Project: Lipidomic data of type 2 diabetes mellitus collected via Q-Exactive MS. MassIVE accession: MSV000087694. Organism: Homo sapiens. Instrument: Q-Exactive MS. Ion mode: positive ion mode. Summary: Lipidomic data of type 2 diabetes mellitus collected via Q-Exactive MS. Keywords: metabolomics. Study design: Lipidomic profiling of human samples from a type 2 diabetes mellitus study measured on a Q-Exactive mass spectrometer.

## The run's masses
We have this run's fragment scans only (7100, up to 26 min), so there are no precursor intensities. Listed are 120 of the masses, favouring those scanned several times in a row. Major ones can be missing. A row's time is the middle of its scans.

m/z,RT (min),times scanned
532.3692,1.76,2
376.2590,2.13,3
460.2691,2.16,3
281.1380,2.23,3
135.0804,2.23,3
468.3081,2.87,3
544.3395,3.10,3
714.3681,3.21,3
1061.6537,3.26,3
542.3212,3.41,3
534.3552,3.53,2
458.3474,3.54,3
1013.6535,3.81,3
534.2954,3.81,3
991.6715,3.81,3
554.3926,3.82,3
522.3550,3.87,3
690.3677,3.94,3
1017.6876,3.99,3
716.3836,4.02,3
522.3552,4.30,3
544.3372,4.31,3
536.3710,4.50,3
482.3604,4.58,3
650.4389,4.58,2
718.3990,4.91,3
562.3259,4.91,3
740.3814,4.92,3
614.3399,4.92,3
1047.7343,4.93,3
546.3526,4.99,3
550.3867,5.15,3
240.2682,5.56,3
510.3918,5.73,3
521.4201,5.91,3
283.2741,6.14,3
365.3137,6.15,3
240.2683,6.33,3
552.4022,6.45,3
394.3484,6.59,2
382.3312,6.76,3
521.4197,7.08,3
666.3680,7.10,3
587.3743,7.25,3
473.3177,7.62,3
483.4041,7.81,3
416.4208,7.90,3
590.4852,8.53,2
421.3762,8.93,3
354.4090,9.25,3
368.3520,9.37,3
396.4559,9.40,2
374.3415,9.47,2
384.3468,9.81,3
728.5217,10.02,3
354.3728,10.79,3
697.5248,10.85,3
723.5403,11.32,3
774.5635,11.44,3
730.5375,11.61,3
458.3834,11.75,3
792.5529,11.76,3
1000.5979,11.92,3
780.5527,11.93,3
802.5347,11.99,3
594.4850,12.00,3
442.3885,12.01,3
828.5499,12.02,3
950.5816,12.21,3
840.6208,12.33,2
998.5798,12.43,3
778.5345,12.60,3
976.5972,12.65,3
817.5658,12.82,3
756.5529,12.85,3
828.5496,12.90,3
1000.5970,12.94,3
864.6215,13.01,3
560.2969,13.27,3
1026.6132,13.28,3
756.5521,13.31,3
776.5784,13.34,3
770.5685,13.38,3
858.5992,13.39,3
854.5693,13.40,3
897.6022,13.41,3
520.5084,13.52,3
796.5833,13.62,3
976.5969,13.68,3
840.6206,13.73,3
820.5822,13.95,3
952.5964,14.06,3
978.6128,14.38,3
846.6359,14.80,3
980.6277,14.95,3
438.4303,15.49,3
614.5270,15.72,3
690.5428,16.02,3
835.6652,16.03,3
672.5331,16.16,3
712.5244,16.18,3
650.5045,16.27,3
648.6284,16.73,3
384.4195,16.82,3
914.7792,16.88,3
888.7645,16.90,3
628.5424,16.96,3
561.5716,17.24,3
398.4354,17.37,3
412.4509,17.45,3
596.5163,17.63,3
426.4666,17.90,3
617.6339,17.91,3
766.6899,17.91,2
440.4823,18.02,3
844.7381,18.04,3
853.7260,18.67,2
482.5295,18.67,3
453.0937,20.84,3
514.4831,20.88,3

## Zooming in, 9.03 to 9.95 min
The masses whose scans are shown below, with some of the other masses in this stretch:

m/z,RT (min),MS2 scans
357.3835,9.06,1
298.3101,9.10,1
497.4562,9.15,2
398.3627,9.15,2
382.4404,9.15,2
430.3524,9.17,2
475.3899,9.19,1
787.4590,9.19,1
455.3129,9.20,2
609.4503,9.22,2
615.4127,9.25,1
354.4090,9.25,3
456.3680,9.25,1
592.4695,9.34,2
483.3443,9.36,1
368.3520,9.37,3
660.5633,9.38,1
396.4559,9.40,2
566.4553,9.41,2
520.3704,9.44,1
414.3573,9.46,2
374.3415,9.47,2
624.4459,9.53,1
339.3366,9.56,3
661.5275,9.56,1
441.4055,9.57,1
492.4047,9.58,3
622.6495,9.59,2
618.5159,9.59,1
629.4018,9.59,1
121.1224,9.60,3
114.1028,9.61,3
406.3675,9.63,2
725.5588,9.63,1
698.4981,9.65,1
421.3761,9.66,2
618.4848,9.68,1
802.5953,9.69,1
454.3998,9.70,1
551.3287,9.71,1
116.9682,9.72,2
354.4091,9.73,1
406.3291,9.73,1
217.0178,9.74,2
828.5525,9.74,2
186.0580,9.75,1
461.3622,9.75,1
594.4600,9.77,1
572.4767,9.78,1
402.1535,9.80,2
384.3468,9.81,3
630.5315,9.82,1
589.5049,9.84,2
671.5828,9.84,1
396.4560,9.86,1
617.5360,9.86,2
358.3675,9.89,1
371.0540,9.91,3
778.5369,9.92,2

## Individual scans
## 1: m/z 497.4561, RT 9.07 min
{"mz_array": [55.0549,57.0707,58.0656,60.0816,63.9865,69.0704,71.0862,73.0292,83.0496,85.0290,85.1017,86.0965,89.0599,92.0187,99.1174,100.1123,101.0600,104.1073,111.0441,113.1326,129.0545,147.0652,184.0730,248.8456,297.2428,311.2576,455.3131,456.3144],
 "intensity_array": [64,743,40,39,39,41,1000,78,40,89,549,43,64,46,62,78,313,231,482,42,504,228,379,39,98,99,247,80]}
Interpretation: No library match. Formula: undetermined. Low-mass fragments fit 129.0545 C6H9O3+, 111.0441 C6H7O2+, 104.1073 C5H14NO+, 101.0600 C5H9O2+, 100.1123 C6H14N+, 99.1174 C7H15+, 89.0599 C4H9O2+, 85.1017 C6H13+, 85.0290 C4H5O2+, 71.0862 C5H11+, 55.0549 C4H7+. Possible markers: 104.1073 (choline).

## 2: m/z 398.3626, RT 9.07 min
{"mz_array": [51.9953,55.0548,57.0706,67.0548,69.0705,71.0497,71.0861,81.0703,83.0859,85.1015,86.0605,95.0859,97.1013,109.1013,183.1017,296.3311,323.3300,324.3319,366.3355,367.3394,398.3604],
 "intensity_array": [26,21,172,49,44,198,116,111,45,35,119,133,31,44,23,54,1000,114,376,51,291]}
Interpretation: C24H48NO3+; most likely C24H47NO3 as [M+H]+. No structure assigned.

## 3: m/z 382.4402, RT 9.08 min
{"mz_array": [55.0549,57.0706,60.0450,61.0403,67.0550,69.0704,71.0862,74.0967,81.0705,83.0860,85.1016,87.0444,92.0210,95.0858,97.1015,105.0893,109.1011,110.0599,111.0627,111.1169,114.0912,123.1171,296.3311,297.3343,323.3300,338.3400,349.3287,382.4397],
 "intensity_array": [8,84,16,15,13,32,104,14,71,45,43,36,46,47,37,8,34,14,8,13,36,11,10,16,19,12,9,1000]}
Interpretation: Composition C26H56N+; not identified further.

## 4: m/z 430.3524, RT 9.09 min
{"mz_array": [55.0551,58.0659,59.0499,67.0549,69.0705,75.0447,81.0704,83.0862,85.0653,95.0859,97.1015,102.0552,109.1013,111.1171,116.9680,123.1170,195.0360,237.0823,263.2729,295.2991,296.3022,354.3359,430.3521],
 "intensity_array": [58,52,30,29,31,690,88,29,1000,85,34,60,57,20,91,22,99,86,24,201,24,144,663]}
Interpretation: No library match. Ranked ion formulas (unconfirmed): C24H48NO5+, score 0.77. If C24H48NO5+: fragments: 109.1013 C8H13+, 95.0859 C7H11+, 85.0653 C5H9O+, 81.0704 C6H9+, 75.0447 C3H7O2+, 55.0551 C4H7+.

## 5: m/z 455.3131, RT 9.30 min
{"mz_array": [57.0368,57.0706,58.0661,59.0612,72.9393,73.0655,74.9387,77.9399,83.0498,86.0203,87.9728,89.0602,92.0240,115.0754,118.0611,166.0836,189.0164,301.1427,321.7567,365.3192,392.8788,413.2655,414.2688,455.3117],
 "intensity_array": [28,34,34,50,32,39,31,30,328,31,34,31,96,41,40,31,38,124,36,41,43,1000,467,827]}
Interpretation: Best ion formula, uncertain: C27H44NaO4+.

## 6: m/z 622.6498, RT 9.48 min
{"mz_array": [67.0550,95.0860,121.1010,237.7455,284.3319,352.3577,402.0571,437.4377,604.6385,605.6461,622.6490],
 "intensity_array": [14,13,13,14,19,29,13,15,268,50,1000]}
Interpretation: Composition C41H84NO2+; not identified further. Confidence 0.99.
Assigned peaks:
67.0550: C5H7+
95.0860: C7H11+
121.1010: C9H13+
284.3319: C19H42N+
352.3577: C23H46NO+
437.4377: C29H57O2+
604.6385: C41H82NO+
622.6490: precursor

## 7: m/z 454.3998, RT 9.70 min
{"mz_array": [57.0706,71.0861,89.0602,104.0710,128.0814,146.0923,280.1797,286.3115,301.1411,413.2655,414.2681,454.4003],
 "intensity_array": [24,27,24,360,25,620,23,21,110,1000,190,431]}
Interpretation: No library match. Formula: undetermined. Low-mass fragments fit 146.0923 C5H12N3O2+, 104.0710 C4H10NO2+.

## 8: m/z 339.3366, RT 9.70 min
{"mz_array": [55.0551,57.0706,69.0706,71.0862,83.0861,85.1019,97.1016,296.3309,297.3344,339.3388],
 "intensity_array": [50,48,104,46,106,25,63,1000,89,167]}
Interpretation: [M+H]+ of C21H42N2O; a weak lead is [(Z)-icos-11-enyl]urea, CCCCCCCCC=CCCCCCCCCCCNC(N)=O or something close to it. Confidence 0.52.
Assigned peaks:
55.0551: C4H7+
57.0706: C4H9+
69.0706: C5H9+
71.0862: C5H11+
83.0861: C6H11+
97.1016: C7H13+
296.3309: C20H42N+
339.3388: precursor

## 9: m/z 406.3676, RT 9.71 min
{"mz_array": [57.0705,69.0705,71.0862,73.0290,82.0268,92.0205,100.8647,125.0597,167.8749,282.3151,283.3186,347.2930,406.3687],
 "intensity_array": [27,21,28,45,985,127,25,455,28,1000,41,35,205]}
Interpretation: Best ion formula, uncertain: C26H48NO2+. This scan alone may not settle the call.

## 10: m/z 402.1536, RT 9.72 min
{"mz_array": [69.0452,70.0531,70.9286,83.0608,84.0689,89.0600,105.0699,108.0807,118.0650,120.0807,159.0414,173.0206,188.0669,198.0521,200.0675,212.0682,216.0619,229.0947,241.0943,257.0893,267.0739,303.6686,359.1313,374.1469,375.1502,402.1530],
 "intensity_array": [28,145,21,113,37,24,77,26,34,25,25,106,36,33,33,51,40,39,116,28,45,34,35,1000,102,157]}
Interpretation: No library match. Formula: undetermined. Low-mass fragments fit 105.0699 C8H9+, 83.0608 C4H7N2+.

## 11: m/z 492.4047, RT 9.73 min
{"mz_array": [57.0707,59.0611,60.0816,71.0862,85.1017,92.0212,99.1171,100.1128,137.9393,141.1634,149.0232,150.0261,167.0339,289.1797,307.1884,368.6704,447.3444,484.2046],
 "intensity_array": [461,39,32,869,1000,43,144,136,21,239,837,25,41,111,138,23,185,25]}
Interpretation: [M+NH4]+ of C30H50O4; a weak lead is Diundecyl phthalate, CCCCCCCCCCCOC(=O)c1ccccc1C(=O)OCCCCCCCCCCC or something close to it. Confidence 0.58.
Assigned peaks:
57.0707: C4H9+
71.0862: C5H11+
85.1017: C6H13+
99.1171: C7H15+
141.1634: C10H21+
149.0232: C8H5O3+
167.0339: C8H7O4+
Structure candidates for C30H50O4 [M+NH4]+, most likely first:
Diundecyl phthalate, CCCCCCCCCCCOC(=O)c1ccccc1C(=O)OCCCCCCCCCCC (9%)
1-O-decyl 2-O-dodecyl benzene-1,2-dicarboxylate, CCCCCCCCCCCCOC(=O)c1ccccc1C(=O)OCCCCCCCCCC (4%)
bis(9-methyldecyl) benzene-1,2-dicarboxylate, CC(C)CCCCCCCCOC(=O)c1ccccc1C(=O)OCCCCCCCCC(C)C (3%)
none of these (84%)

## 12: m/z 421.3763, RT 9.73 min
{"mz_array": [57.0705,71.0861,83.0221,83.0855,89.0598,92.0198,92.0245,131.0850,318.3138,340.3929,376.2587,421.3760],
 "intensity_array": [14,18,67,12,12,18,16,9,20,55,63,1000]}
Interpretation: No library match. Formula: undetermined. Low-mass fragments fit 92.0245 C4H2N3+, 89.0598 C4H9O2+, 83.0855 C6H11+, 71.0861 C5H11+, 57.0705 C4H9+. Possible markers: 89.0598 (polyethylene glycol unit).

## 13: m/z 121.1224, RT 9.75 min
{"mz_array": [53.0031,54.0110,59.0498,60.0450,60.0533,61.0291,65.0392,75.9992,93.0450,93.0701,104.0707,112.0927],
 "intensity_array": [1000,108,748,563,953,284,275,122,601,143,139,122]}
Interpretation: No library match. Formula: undetermined.

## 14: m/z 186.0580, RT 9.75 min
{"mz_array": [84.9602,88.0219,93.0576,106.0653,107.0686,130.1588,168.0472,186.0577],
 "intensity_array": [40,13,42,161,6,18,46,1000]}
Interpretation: Best ion formula, uncertain: C8H12NO2S+. Confidence 0.62.
Assigned peaks:
88.0219: C3H6NS+
93.0576: C6H7N+•
106.0653: C7H8N+
168.0472: C8H10NOS+
186.0577: precursor

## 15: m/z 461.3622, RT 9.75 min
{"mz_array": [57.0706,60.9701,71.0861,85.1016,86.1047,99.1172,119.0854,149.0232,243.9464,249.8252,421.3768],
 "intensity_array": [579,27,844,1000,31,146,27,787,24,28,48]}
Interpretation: [M+H]+ of C29H48O4; a weak lead is CC(C)CCCCCCCCOC(=O)c1ccccc1C(=O)OCCCCCCCC(C)C or something close to it. Confidence 0.51.
Assigned peaks:
57.0706: C4H9+
71.0861: C5H11+
85.1016: C6H13+
99.1172: C7H15+
149.0232: C8H5O3+
Structure candidates for C29H48O4 [M+H]+, most likely first:
CC(C)CCCCCCCCOC(=O)c1ccccc1C(=O)OCCCCCCCC(C)C (16%)
1-O-decyl 2-O-undecyl benzene-1,2-dicarboxylate, CCCCCCCCCCCOC(=O)c1ccccc1C(=O)OCCCCCCCCCC (8%)
CC(C)CCCCCCCCCCOC(=O)c1ccccc1C(=O)OCCCCCC(C)C (5%)
1-O-decyl 2-O-(9-methyldecyl) benzene-1,2-dicarboxylate, CCCCCCCCCCOC(=O)c1ccccc1C(=O)OCCCCCCCCC(C)C (4%)
2-O-(8-methylnonyl) 1-O-undecyl benzene-1,2-dicarboxylate, CCCCCCCCCCCOC(=O)c1ccccc1C(=O)OCCCCCCCC(C)C (3%)
none of these (64%)

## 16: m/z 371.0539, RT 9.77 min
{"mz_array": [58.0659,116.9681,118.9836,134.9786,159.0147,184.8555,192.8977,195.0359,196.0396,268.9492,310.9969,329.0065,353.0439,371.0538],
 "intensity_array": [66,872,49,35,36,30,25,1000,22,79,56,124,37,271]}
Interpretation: Reads as metal adduct ion. Confidence 0.78.

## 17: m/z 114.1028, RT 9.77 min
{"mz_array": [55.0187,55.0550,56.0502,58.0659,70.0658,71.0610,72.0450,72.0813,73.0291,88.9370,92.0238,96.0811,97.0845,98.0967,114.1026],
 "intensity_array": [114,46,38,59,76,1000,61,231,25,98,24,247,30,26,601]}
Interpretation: C5H12N3+; most likely C5H11N3 as [M+H]+. No structure assigned. Confidence 0.73.
Assigned peaks:
55.0550: C4H7+
58.0659: C3H8N+
70.0658: C4H8N+
71.0610: C3H7N2+
72.0813: C4H10N+
114.1026: precursor

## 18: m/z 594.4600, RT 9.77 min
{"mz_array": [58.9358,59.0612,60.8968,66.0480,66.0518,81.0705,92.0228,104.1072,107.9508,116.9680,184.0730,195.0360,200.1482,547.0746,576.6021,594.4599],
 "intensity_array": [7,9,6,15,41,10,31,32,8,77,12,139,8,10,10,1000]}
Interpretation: Best ion formula, uncertain: C35H61N3NaO3+. Another ion of the same compound would help confirm this.

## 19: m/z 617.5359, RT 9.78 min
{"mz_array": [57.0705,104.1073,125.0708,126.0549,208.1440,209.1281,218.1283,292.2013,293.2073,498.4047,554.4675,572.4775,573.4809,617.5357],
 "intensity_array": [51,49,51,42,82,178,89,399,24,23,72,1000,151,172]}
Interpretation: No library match. Formula: undetermined. Low-mass fragments fit 125.0708 C6H9N2O+, 57.0705 C4H9+.

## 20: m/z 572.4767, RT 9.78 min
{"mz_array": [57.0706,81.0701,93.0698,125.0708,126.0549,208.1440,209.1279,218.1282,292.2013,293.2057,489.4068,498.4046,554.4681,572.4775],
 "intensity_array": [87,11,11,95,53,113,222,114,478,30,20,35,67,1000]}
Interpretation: Best ion formula, uncertain: C35H62N3O3+. Another ion of the same compound would help confirm this.

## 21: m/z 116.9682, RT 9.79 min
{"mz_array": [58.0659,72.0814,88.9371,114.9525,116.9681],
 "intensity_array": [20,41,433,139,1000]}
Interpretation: Reads as inorganic or metal-containing ion. Confidence 0.80.

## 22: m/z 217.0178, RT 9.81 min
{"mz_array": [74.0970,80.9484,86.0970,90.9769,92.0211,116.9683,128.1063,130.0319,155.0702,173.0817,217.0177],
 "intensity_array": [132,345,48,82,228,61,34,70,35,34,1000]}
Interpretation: Reads as inorganic or metal-containing ion. This scan alone may not settle the call. Confidence 0.78.

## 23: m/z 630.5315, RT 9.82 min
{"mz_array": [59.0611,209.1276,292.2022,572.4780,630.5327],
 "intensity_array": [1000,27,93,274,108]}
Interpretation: Best ion formula, uncertain: C37H68N5O3+. Another ion of the same compound would help confirm this. Confidence 0.74.
Assigned peaks:
59.0611: C2H7N2+
292.2022: C16H26N3O2+
630.5327: precursor

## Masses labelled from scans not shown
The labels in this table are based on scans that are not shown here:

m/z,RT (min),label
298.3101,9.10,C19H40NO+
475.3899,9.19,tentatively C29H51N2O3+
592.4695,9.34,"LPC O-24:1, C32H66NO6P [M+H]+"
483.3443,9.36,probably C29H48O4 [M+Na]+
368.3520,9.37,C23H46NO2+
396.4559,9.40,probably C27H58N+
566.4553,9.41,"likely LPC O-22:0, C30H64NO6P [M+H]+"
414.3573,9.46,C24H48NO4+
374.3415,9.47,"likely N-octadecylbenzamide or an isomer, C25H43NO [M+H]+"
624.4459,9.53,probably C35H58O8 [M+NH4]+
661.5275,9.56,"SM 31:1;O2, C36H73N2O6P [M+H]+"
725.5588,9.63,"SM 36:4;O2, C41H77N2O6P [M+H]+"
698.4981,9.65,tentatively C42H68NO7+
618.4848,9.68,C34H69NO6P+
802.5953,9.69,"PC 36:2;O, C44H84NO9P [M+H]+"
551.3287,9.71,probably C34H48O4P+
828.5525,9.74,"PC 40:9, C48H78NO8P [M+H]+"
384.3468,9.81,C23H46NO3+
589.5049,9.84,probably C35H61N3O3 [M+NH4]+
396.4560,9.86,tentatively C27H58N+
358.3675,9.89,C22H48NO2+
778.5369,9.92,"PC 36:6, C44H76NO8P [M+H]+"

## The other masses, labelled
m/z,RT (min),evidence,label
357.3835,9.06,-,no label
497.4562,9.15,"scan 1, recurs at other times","no label (perhaps background, or a peak's tail)"
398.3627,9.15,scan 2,probably C24H47NO3 [M+H]+
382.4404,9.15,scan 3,probably C26H56N+
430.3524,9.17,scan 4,no label
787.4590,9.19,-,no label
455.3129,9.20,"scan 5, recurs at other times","tentatively C27H44NaO4+ (perhaps background, or a peak's tail)"
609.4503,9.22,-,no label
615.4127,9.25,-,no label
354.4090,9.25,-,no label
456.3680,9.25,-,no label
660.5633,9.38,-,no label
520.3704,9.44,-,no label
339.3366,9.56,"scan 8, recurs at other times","tentatively [(Z)-icos-11-enyl]urea or an isomer, C21H42N2O [M+H]+ (perhaps background, or a peak's tail)"
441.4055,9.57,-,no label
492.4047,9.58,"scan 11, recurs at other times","tentatively Diundecyl phthalate or an isomer, C30H50O4 [M+NH4]+, usually a lab contaminant (perhaps background, or a peak's tail)"
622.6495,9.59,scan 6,C41H84NO2+
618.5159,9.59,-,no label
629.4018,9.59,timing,probably [M+Na]+ of the molecule that gives 624.4459 (C35H58O8)
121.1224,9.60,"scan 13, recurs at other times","no label (perhaps background, or a peak's tail)"
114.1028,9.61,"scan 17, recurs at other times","probably C5H11N3 [M+H]+ (perhaps background, or a peak's tail)"
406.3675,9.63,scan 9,tentatively C26H48NO2+
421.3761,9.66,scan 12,no label
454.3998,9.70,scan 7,no label
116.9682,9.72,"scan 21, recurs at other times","probably an inorganic or metal-containing ion (perhaps background, or a peak's tail)"
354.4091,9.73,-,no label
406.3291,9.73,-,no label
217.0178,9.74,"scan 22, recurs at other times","probably an inorganic or metal-containing ion (perhaps background, or a peak's tail)"
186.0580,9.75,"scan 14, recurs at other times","tentatively C8H12NO2S+ (perhaps background, or a peak's tail)"
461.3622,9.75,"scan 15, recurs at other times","tentatively CC(C)CCCCCCCCOC(=O)c1ccccc1C(=O)OCCCCCCCC(C)C or an isomer, C29H48O4 [M+H]+, usually a lab contaminant (perhaps background, or a peak's tail)"
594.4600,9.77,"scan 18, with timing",probably [M+Na]+ of the molecule that gives 589.5049 (C35H61N3O3)
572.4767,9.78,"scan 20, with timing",probably [M+H]+ of the molecule that gives 589.5049 (C35H61N3O3)
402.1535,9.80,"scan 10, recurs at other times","no label (perhaps background, or a peak's tail)"
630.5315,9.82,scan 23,tentatively C37H68N5O3+
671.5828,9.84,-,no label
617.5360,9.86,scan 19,no label
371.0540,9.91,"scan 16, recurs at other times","probably a metal adduct ion (perhaps background, or a peak's tail)"

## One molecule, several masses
- At 9.53 min, 2 masses probably come from one molecule, C35H58O8: 624.4459 [M+NH4]+ and 629.4018 [M+Na]+.
- At 9.84 min, 3 masses probably come from one molecule, C35H61N3O3: 589.5049 [M+NH4]+, 572.4767 [M+H]+ and 594.4600 [M+Na]+.